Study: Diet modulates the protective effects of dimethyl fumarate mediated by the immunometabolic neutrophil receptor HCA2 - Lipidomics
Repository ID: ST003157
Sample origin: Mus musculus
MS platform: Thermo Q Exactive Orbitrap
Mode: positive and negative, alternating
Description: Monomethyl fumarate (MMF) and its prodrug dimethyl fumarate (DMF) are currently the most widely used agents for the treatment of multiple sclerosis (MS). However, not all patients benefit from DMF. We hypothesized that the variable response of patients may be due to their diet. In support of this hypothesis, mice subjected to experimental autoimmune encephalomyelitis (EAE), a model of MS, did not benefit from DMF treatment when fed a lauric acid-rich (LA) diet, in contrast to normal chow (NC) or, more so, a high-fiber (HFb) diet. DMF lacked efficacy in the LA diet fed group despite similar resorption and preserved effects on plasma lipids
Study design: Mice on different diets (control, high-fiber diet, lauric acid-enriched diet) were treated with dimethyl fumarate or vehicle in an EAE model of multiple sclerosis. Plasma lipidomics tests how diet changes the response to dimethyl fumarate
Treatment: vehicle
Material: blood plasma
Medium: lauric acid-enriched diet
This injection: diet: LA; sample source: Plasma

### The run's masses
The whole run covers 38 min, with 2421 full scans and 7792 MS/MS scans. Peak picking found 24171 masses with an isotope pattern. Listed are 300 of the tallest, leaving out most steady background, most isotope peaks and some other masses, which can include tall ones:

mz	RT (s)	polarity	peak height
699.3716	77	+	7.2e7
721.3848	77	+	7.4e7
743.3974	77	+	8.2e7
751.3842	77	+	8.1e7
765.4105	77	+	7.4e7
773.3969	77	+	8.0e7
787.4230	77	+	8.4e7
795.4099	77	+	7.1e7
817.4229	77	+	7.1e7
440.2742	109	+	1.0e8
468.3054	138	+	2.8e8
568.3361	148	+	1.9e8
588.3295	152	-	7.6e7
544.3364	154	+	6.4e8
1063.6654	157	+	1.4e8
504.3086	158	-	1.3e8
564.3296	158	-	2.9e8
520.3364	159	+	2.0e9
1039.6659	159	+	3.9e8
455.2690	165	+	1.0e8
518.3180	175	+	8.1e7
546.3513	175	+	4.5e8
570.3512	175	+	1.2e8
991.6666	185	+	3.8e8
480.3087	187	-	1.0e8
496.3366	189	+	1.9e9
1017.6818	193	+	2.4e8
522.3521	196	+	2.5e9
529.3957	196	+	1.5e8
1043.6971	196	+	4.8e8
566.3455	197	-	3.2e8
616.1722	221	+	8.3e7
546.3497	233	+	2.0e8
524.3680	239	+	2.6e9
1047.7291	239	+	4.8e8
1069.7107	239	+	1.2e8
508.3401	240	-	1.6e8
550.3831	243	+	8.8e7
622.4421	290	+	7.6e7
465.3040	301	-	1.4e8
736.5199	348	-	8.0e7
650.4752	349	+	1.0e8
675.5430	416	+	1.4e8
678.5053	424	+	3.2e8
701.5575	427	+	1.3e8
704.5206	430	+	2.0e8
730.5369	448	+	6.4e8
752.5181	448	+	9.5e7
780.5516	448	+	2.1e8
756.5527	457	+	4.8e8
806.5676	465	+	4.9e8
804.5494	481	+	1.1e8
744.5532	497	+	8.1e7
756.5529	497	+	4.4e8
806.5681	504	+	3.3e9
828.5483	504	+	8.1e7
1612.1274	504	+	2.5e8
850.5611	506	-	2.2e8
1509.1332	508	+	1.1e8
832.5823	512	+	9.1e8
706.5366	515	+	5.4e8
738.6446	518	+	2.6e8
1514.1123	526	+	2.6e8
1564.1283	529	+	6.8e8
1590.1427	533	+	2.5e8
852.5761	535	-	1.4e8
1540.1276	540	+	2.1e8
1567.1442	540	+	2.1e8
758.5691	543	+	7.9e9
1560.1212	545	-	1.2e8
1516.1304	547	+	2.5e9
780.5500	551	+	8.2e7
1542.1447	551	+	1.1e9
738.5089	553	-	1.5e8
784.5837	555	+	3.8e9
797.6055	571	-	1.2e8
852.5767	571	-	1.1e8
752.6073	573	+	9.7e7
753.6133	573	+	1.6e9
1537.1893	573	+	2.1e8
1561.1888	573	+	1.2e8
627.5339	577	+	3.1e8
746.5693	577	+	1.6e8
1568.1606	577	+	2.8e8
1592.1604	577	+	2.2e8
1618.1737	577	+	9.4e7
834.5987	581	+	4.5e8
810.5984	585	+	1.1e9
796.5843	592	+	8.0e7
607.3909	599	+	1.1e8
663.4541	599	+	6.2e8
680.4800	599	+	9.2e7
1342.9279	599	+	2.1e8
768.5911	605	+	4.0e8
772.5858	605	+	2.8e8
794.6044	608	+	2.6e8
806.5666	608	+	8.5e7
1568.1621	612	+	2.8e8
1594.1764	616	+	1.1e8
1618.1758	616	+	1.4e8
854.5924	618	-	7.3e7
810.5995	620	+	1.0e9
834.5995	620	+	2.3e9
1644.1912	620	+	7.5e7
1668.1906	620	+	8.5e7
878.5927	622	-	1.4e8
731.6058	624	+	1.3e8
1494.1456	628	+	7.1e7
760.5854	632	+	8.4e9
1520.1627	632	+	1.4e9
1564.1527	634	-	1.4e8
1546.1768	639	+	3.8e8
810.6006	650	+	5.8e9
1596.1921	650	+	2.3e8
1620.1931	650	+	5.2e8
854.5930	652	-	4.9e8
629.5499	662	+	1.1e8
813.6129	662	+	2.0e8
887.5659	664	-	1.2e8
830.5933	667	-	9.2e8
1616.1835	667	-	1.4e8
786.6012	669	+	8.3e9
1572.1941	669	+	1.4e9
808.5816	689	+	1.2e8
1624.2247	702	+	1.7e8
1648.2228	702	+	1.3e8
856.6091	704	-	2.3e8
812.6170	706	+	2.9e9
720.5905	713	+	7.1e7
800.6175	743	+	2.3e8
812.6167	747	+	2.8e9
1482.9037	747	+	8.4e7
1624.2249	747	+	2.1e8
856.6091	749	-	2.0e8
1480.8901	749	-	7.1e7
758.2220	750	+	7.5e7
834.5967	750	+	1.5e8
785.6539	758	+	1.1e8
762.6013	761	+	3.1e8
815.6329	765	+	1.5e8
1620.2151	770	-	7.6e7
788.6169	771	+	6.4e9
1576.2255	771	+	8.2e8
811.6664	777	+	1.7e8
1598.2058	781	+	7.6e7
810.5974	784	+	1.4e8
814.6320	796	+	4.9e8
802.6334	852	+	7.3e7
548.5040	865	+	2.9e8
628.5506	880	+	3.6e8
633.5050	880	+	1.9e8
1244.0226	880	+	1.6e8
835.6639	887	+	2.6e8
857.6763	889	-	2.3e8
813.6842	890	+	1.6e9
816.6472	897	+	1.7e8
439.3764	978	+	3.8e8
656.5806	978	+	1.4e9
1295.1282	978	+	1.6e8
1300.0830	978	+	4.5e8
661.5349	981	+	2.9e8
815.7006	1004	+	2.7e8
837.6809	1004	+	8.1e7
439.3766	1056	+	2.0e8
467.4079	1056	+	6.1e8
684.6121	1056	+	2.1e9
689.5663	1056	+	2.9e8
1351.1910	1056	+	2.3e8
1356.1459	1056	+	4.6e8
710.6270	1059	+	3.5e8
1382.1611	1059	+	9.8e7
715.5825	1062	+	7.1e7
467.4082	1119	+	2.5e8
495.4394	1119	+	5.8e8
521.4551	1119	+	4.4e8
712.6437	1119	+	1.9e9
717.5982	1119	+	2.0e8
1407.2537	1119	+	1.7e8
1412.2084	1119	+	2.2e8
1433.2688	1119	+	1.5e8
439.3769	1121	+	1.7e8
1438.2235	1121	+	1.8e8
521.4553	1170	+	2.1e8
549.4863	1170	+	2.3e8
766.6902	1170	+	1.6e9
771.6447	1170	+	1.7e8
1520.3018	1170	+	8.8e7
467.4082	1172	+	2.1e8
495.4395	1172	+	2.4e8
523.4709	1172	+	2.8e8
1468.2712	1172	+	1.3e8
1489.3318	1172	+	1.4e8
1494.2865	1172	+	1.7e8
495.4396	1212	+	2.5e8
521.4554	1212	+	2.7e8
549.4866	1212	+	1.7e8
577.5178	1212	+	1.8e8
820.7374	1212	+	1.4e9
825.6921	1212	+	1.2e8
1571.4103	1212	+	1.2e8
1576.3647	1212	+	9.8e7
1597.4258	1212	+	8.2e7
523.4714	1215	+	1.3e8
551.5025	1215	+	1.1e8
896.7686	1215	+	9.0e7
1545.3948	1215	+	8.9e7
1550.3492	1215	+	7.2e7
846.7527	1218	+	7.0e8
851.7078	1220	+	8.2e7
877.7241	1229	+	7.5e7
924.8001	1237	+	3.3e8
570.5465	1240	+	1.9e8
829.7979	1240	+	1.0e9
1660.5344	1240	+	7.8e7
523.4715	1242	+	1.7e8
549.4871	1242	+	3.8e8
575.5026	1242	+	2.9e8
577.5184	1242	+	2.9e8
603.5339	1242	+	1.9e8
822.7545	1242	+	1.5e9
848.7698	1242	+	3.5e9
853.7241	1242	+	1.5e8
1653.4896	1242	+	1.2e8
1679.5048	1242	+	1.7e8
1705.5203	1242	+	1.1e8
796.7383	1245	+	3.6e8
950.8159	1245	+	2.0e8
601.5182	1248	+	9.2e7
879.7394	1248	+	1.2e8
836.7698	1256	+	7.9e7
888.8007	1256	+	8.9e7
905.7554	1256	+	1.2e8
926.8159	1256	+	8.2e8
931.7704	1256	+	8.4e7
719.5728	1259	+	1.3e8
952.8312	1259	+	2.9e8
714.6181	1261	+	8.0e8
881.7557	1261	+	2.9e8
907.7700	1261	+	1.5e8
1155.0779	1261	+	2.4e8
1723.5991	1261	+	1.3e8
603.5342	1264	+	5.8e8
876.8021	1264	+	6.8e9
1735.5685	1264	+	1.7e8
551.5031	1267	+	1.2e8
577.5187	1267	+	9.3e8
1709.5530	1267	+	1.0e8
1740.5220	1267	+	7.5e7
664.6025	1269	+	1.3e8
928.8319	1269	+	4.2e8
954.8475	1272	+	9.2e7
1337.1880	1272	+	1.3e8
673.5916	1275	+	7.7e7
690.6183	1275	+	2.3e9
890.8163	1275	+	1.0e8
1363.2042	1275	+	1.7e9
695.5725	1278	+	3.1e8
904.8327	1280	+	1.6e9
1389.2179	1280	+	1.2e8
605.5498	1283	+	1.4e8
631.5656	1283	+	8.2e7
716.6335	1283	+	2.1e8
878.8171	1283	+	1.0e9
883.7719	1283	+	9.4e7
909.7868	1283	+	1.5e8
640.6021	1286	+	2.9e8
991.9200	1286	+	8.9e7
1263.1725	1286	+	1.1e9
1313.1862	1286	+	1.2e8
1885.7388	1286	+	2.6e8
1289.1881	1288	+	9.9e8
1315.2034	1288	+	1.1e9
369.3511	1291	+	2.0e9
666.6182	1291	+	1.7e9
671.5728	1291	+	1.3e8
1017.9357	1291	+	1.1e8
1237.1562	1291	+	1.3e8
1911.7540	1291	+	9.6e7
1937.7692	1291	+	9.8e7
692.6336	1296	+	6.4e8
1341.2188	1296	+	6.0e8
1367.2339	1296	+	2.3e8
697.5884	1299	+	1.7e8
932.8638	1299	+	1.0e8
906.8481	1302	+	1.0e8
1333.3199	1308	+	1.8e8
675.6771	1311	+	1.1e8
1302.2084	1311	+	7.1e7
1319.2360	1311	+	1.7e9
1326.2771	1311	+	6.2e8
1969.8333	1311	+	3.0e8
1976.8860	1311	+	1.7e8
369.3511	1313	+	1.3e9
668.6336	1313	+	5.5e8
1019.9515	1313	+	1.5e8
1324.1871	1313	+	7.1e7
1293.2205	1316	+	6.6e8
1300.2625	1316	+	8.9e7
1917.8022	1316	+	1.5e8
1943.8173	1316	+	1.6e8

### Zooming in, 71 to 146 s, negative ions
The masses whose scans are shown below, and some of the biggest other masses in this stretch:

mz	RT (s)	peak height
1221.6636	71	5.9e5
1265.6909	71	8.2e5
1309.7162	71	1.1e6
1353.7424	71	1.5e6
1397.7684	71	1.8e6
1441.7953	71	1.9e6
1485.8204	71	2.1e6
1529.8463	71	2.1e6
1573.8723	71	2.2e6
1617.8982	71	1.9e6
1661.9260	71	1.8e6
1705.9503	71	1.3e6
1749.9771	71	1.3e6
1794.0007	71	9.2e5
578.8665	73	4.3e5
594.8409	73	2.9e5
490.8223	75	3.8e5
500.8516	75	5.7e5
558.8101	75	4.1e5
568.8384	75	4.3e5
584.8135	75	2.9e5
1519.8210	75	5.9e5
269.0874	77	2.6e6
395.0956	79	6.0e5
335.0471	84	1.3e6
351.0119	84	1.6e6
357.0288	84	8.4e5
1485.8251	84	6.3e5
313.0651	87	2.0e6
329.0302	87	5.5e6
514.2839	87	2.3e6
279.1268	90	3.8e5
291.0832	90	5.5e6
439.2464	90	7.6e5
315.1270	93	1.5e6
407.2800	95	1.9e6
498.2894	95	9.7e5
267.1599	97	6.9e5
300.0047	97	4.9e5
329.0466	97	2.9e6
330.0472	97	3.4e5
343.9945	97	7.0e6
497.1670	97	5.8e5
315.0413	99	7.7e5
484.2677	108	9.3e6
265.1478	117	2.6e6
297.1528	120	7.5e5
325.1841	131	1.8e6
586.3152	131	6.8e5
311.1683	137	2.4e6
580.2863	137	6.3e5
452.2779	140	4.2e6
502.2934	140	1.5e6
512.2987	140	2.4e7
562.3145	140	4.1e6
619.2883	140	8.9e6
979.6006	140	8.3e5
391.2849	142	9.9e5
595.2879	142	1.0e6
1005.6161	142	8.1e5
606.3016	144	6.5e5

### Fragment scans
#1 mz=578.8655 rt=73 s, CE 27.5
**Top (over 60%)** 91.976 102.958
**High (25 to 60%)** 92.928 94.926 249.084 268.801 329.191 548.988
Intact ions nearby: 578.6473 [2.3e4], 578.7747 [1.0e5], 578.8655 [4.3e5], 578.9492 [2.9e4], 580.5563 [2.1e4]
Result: Likely inorganic or metal-containing ion.

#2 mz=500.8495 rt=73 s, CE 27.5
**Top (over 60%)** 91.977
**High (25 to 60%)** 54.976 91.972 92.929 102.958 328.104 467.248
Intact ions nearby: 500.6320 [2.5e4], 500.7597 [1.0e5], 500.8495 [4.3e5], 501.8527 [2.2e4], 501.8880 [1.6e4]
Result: Likely inorganic or metal-containing ion.

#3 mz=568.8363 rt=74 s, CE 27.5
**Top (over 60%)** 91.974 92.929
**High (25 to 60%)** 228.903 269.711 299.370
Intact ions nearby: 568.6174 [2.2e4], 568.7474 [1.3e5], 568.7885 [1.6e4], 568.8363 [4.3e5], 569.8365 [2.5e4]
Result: Likely inorganic or metal-containing ion.

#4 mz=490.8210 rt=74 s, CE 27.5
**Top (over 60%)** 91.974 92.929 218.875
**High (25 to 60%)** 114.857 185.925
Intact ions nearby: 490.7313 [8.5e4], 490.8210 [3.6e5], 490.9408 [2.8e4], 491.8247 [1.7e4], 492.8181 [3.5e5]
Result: Likely inorganic or metal-containing ion.

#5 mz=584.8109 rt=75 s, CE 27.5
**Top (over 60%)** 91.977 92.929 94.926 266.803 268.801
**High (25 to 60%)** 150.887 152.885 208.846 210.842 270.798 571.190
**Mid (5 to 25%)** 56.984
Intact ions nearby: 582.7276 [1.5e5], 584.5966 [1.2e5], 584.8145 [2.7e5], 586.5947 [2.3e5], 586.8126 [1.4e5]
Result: Likely inorganic or metal-containing ion.

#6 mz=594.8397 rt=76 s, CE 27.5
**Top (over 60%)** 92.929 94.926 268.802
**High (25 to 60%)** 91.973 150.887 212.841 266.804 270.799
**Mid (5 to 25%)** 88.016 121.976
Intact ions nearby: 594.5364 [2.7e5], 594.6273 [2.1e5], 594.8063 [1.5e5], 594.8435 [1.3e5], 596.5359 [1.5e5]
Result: Likely inorganic or metal-containing ion. The spectrum may be mixed.

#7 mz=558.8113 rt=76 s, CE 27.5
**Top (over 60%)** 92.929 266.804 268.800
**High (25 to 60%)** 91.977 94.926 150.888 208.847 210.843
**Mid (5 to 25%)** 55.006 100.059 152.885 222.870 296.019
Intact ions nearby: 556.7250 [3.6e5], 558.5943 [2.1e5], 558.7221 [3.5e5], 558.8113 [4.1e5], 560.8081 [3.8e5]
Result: Likely inorganic or metal-containing ion. The spectrum may be mixed.

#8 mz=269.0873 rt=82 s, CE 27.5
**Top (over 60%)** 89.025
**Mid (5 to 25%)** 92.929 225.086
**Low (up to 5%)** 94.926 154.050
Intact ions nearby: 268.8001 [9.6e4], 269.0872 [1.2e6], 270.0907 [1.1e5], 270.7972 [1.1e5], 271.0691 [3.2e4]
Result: Ion formula probably C9H17O9-.
Peak assignments:
- 89.025 = C3H5O3-

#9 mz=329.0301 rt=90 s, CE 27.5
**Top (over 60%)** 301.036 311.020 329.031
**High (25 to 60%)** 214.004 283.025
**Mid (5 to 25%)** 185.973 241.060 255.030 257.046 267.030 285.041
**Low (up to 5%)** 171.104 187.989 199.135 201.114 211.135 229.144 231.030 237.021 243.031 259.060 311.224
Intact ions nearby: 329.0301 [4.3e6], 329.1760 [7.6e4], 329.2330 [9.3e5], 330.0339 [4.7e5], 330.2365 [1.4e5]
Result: The ion is C16H9O8-. A better scan would help confirm this.
Peak assignments:
- 329.031 = precursor
- 301.036 = C15H9O7- (loss of CO)
- 285.041 = C15H9O6- (loss of CO2)
- 257.046 = C14H9O5- (loss of C2O3)

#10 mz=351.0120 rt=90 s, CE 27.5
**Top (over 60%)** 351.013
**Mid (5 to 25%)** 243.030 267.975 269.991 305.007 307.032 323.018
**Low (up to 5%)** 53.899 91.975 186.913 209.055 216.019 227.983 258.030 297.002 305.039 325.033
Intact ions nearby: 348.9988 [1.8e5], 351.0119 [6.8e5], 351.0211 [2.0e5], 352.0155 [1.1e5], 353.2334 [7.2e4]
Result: The ion is C16H8NaO8-. This ion alone may not settle the call.

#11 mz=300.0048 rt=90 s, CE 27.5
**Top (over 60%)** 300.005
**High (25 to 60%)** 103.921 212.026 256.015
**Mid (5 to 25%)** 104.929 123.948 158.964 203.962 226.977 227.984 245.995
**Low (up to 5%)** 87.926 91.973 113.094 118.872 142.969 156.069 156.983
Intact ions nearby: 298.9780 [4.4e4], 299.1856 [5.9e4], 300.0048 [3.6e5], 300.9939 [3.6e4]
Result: Likely inorganic or metal-containing ion.

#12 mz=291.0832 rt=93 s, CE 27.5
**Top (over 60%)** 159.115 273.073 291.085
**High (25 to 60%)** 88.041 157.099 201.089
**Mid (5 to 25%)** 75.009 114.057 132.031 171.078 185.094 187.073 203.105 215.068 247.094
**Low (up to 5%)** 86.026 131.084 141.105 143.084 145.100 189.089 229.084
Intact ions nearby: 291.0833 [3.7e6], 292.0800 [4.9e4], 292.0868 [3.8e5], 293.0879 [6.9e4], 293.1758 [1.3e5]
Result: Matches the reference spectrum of EDTA. Formula C10H16N2O8, ion [M-H]-, structure O=C(O)CN(CCN(CC(=O)O)CC(=O)O)CC(=O)O.
Peak assignments:
- 291.085 = precursor
- 273.073 = C10H13N2O7- (loss of H2O)
- 247.094 = C9H15N2O6- (loss of CO2)
- 229.084 = C9H13N2O5- (loss of CH2O3)
- 215.068 = C8H11N2O5- (loss of C2H4O3)
- 203.105 = C8H15N2O4- (loss of C2O4)
- 201.089 = C8H13N2O4- (loss of C2H2O4)
- 189.089 = C7H13N2O4-
- 187.073 = C7H11N2O4-
- 185.094 = C8H13N2O3-
- 171.078 = C7H11N2O3-
- 159.115 = C7H15N2O2-
- 157.099 = C7H13N2O2-
- 145.100 = C6H13N2O2-
- 143.084 = C6H11N2O2-
- 141.105 = C7H13N2O-
- 132.031 = C4H6NO4- (piece *N(CC(=O)O)CC(=O)O)
- 131.084 = C5H11N2O2-
- 114.057 = C5H8NO2-
- 88.041 = C3H6NO2-
- 86.026 = C3H4NO2-
- 75.009 = C2H3O3-

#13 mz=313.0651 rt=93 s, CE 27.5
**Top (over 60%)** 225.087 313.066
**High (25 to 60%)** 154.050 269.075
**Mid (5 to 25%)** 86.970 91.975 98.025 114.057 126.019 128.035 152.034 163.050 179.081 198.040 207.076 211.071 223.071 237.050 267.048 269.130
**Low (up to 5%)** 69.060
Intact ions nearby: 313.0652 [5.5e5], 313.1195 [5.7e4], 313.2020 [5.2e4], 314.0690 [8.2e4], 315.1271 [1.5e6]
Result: Comes out with scan 12, and the two masses fit one molecule, C10H16N2O8, as [M-H]- there and [M+Na-2H]- here. Likely EDTA, O=C(O)CN(CCN(CC(=O)O)CC(=O)O)CC(=O)O (C10H16N2O8, [M+Na-2H]-). Likely class: Carboxylic acids and derivatives. This ion alone may not settle the call.
Peak assignments:
- 313.066 = precursor
- 269.075 = C9H14N2NaO6- (loss of CO2)
- 225.087 = C8H14N2NaO4- (loss of C2O4)
- 223.071 = C8H12N2NaO4- (loss of C2H2O4)
- 207.076 = C8H12N2NaO3-
- 179.081 = C7H12N2NaO2-
- 163.050 = C6H8N2NaO2-
- 154.050 = C5H9NNaO3-
- 152.034 = C5H7NNaO3-
- 114.057 = C5H8NO2-
- 98.025 = C4H4NO2-

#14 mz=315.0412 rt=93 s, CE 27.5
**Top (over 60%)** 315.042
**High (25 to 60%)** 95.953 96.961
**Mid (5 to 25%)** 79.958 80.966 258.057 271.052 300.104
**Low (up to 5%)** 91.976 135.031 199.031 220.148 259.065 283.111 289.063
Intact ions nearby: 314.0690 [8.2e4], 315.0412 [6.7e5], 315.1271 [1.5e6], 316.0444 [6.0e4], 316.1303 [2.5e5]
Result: Formula candidates: C9H17O8P2-, score 0.60; C10H11N4O6S-, score 0.11. Assuming C9H17O8P2-: fragment formulas: 271.052 C8H17O6P2-, 135.031 C4H7O5-. The spectrum may be mixed.

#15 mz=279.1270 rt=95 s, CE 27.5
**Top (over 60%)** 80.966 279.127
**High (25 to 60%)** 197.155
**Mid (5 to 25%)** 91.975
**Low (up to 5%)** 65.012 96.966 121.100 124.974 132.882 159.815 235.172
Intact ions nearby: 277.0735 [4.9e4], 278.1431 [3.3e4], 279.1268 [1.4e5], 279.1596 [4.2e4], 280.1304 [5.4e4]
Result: Unknown.

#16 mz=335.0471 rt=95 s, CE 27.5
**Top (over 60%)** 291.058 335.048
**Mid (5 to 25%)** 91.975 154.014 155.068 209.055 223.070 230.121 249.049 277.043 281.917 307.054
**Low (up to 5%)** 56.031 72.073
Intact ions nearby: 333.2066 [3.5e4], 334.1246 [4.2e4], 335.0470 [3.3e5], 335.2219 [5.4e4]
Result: Mass differences fit CO to 307.054, CO2 to 291.058. Formula candidates: C9H11N4O10-, score 0.13.

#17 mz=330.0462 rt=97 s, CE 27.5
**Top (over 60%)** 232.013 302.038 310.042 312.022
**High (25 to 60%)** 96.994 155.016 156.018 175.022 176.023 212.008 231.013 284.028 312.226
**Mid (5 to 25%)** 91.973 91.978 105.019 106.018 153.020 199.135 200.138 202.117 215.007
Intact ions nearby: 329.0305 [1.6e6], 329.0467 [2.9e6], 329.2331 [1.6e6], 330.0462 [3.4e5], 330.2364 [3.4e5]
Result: Mass differences fit HF to 310.042. Fragments with one fitting formula: 105.019 C3H5O4-. The spectrum may be mixed.

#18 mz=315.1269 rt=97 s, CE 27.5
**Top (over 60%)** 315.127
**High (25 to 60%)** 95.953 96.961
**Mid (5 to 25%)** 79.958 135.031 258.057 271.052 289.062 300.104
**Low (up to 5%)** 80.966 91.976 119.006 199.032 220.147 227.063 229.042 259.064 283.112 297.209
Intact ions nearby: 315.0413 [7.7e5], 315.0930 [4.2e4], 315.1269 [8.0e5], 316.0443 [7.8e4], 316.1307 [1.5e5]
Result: C15H23O5S-; most likely C15H24O5S as [M-H]-. No structure assigned. The spectrum may be mixed.
Peak assignments:
- 315.127 = precursor
- 259.064 = C11H15O5S- (loss of C4H8)
- 135.031 = C4H7O5-
- 96.961 = HO4S-
- 80.966 = HO3S-

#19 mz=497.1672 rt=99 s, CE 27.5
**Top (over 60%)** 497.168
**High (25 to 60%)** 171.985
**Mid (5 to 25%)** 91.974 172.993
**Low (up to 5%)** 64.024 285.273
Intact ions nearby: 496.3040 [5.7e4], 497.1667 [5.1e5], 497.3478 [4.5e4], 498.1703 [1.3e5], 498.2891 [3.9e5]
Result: Ion formula probably C24H33O7S2-.
Peak assignments:
- 497.168 = precursor
- 172.993 = C6H5O4S-

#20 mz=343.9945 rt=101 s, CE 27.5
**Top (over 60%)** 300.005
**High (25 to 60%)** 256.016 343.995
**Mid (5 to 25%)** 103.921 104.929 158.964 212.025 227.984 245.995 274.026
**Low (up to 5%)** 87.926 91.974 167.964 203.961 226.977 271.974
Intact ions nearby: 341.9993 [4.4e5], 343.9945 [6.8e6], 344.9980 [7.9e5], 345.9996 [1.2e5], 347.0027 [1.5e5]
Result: Mass differences fit CO2 to 300.005. Formula candidates: C8H12NO10P2-, score 0.39.

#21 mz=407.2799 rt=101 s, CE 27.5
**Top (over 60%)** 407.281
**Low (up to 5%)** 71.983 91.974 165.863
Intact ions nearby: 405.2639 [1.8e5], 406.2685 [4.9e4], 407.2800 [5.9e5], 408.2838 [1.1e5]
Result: Ion formula probably C24H39O5-.

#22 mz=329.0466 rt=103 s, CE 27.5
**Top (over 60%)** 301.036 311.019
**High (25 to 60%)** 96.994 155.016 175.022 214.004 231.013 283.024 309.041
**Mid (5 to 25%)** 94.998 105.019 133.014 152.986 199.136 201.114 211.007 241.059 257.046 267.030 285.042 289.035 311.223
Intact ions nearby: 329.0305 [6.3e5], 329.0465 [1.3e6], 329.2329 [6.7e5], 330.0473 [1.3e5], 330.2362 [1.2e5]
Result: Mass differences fit HF to 309.041. Fragments with one fitting formula: 105.019 C3H5O4-. The spectrum may be mixed.

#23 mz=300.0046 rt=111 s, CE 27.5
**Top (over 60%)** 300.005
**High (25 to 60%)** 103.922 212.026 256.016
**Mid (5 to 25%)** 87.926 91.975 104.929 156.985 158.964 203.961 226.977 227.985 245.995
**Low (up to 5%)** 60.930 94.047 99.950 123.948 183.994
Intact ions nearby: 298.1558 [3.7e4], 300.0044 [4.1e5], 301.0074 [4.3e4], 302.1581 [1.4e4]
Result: Likely inorganic or metal-containing ion.

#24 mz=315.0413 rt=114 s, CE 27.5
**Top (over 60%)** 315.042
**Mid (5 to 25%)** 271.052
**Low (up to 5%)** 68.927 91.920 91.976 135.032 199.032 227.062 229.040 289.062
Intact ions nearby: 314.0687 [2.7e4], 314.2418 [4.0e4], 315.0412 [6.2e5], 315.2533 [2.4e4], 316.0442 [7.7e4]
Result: Mass differences fit CO2 to 271.052. Formula candidates: C9H17O8P2-, score 0.38; C10H11N4O6S-, score 0.09.

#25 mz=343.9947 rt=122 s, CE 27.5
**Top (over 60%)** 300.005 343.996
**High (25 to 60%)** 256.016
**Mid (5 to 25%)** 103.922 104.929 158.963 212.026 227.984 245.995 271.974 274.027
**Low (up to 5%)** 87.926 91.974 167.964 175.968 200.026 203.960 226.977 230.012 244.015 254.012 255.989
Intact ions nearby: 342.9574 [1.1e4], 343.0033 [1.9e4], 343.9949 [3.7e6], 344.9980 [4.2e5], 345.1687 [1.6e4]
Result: Mass differences fit CO2 to 300.005. Formula candidates: C8H12NO10P2-, score 0.28.

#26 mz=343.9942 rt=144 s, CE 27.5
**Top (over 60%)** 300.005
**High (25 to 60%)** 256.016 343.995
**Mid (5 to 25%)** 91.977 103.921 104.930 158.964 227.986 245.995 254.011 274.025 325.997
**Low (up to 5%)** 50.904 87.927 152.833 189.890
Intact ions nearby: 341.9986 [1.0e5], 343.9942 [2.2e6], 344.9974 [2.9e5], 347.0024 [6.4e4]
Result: Mass differences fit CO2 to 300.005.

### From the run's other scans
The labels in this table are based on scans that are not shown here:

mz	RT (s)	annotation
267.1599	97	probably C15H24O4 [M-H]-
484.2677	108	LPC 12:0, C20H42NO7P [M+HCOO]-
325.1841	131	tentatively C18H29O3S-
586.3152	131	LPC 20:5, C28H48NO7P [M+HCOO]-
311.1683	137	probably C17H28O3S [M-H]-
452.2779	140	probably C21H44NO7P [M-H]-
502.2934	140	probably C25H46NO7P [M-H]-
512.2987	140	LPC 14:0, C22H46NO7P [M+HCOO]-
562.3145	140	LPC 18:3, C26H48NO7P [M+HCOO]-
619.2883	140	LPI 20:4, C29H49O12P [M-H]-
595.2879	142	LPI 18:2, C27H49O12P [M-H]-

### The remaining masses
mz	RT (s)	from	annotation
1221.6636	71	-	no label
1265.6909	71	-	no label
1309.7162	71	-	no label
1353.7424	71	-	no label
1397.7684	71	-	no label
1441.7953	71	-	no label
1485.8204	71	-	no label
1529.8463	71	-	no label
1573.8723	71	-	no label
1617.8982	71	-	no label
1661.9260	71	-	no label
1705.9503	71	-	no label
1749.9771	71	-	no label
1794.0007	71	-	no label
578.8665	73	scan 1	probably an inorganic or metal-containing ion
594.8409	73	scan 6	probably an inorganic or metal-containing ion
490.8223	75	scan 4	probably an inorganic or metal-containing ion
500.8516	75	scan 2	probably an inorganic or metal-containing ion
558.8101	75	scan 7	probably an inorganic or metal-containing ion
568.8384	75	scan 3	probably an inorganic or metal-containing ion
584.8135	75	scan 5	probably an inorganic or metal-containing ion
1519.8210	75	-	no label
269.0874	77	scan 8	tentatively C9H17O9-
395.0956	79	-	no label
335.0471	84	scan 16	no label
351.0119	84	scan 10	probably C16H8NaO8-
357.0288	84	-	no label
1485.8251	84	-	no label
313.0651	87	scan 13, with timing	probably [M+Na-2H]- of the molecule that gives 291.0832 (putatively EDTA), usually a lab contaminant
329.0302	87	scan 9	probably C16H9O8-
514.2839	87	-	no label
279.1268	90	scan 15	no label
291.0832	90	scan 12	putatively EDTA, C10H16N2O8 [M-H]-, usually a lab contaminant
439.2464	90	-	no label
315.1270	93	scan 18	probably C15H24O5S [M-H]- (the spectrum may be mixed)
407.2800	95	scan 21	tentatively C24H39O5-
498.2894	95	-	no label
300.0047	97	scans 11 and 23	probably an inorganic or metal-containing ion
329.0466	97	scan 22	no label
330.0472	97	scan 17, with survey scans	probably an isotope peak of 329.0466
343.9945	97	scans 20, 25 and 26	no label
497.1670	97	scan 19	tentatively C24H33O7S2-
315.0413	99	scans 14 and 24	no label
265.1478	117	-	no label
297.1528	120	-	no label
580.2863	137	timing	probably [M+HCOO+HCOONa]- of the molecule that gives 512.2987 (LPC 14:0)
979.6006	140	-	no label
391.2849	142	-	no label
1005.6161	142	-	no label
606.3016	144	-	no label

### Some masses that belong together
- At 90 s, 2 masses probably come from one molecule, putatively EDTA (C10H16N2O8), usually a lab contaminant: 291.0832 [M-H]- and 313.0651 [M+Na-2H]-.
- At 140 s, 2 masses probably come from one molecule, LPC 14:0 (C22H46NO7P): 512.2987 [M+HCOO]- and 580.2863 [M+HCOO+HCOONa]-.